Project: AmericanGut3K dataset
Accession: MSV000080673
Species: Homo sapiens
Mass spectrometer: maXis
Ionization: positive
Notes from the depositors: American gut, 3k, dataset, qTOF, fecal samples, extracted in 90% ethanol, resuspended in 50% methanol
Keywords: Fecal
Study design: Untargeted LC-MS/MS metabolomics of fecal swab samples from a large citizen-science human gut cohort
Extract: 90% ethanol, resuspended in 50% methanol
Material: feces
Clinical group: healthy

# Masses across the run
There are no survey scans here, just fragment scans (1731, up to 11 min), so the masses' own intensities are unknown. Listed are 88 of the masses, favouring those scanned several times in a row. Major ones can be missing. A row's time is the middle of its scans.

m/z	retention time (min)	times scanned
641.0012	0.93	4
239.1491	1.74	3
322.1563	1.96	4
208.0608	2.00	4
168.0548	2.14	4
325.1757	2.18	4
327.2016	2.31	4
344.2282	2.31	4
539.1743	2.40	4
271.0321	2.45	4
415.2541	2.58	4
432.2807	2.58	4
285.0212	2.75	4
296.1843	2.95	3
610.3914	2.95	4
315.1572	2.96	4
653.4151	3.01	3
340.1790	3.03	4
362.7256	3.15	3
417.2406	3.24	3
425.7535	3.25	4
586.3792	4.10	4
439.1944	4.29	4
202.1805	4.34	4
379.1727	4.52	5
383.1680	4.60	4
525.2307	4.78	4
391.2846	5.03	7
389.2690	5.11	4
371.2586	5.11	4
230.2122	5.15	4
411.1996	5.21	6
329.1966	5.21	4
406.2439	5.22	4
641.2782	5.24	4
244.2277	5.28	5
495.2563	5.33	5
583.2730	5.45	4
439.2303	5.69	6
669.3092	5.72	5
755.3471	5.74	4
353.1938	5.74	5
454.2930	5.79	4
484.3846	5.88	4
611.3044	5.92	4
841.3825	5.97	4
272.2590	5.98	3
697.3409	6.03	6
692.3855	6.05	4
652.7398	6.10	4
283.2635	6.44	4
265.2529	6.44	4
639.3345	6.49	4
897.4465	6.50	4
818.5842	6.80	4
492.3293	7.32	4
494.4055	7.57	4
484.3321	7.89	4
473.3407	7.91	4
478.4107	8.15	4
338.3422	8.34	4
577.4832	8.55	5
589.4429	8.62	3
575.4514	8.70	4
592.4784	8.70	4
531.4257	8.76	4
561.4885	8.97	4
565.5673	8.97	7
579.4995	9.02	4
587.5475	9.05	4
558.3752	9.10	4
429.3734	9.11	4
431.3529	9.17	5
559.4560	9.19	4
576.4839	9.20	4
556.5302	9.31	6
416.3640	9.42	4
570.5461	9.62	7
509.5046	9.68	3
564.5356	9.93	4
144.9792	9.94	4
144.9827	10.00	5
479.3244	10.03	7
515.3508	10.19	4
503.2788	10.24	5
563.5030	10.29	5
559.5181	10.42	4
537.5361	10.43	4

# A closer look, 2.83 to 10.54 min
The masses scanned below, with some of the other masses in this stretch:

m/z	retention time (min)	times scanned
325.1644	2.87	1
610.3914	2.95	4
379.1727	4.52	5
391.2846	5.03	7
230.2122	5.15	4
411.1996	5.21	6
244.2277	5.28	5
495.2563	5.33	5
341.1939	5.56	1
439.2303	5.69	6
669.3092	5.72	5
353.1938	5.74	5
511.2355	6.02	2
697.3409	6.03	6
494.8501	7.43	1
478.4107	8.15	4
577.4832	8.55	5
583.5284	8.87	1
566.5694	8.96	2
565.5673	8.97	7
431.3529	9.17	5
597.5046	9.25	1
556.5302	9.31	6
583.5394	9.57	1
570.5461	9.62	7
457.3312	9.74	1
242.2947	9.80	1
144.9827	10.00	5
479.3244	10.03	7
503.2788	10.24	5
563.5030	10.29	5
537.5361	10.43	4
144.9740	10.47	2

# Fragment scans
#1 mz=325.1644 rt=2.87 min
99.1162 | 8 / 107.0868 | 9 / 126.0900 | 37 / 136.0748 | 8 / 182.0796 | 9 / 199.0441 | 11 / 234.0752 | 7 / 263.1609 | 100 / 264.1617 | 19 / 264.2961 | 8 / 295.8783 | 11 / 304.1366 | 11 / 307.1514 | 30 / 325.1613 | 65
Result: Tentative composition C15H26NaO6+. This scan alone may not settle the call. Estimated probability 0.70.
Fragment ions:
  99.1162 = C7H15+
  263.1609 = C14H24NaO3+ (CH2O3 lost)
  307.1514 = C15H24NaO5+ (H2O lost)
  325.1613 = C15H26NaO6+ precursor

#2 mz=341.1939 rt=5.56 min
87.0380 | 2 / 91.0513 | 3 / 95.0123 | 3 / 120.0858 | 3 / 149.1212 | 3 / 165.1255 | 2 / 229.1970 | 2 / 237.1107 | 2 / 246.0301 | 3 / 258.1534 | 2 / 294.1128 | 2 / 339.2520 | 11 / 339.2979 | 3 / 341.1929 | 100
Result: Fragments with one fitting formula: 95.0123 C5H3O2+. No formula scored well. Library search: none.

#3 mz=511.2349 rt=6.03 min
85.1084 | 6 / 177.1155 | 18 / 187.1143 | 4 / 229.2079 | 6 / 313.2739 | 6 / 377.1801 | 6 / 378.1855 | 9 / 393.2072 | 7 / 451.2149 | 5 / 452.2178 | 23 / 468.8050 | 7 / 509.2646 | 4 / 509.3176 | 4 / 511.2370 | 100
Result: Neutral losses: C2H4O2 to 451.2149. No formula scored well. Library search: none.

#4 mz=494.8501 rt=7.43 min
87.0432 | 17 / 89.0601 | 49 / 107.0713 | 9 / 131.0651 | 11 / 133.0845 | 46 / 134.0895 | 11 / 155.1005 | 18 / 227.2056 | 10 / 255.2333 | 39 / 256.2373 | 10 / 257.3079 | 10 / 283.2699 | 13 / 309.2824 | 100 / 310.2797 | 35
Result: Fragments with one fitting formula: 107.0713 C4H11O3+, 89.0601 C4H9O2+, 87.0432 C4H7O2+. Often a marker: 89.0601 (polyethylene glycol unit); isomers are possible. No formula scored well. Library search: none.

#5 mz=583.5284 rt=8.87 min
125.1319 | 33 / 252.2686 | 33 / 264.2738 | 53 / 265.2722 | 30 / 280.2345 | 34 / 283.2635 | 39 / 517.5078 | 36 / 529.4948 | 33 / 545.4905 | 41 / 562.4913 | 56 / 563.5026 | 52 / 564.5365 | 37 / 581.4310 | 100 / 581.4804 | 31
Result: Tentative composition C36H71O5+.

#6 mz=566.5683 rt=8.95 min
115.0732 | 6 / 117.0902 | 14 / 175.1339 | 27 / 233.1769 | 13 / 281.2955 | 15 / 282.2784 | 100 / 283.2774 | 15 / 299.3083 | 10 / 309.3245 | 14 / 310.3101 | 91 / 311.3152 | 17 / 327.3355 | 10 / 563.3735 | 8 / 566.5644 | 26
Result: [M+H]+ of C36H72N2O2; probably N-[2-(hexadecanoylamino)ethyl]octadecanamide, CCCCCCCCCCCCCCCCCC(=O)NCCNC(=O)CCCCCCCCCCCCCCC or a near isomer. What was isolated is the M+1 isotope of that ion. Estimated probability 0.71.

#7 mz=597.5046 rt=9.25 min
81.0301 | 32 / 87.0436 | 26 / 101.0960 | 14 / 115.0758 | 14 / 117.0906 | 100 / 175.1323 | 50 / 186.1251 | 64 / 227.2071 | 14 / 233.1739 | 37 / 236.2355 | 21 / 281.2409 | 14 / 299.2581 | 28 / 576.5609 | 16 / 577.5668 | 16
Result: Fragments with one fitting formula: 115.0758 C6H11O2+, 87.0436 C4H7O2+. No formula scored well. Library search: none.

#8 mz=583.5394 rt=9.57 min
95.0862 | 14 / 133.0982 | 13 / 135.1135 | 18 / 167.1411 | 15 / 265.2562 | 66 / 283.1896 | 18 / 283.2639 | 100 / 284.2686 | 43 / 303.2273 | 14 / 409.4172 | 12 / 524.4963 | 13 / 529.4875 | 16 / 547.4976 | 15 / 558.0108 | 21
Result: Tentative composition C35H71N2O4+. This scan alone may not settle the call.

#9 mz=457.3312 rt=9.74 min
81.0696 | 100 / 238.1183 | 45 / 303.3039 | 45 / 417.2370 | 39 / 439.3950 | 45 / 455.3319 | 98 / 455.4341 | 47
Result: Tentative composition C29H45O4+. This scan alone may not settle the call.

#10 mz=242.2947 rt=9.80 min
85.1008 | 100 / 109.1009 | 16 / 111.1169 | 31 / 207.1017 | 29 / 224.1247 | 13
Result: No formula scored well. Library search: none.

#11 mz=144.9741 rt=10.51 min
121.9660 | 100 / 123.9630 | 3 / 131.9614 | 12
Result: Likely inorganic or metal-containing ion. Estimated probability 0.80.

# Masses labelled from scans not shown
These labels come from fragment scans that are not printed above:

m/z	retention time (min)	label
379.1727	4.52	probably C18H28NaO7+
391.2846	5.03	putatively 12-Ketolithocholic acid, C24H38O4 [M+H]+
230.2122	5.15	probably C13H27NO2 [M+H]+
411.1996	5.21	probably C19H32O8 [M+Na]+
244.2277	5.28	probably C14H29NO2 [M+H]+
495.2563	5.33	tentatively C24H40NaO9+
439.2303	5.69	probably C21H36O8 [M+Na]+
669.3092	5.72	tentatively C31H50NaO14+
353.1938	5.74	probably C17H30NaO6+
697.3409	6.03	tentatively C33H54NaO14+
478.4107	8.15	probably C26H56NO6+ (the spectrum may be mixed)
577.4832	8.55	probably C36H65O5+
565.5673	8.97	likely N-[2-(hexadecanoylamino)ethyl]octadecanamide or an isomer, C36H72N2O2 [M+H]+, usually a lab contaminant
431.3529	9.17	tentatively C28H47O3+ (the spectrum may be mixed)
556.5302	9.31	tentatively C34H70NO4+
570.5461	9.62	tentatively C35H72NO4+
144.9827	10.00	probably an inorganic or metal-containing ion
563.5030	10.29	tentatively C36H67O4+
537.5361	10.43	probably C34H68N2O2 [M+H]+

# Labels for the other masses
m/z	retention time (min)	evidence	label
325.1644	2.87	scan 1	tentatively C15H26NaO6+
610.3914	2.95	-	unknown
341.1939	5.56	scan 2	unknown
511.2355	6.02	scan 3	unknown
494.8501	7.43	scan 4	unknown
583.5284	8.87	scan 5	tentatively C36H71O5+
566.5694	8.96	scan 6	perhaps an isotope peak of C36H73N2O2+
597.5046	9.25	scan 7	unknown
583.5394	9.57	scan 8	tentatively C35H71N2O4+
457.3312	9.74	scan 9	tentatively C29H45O4+
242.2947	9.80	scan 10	unknown
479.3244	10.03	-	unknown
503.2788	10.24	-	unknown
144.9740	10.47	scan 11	probably an inorganic or metal-containing ion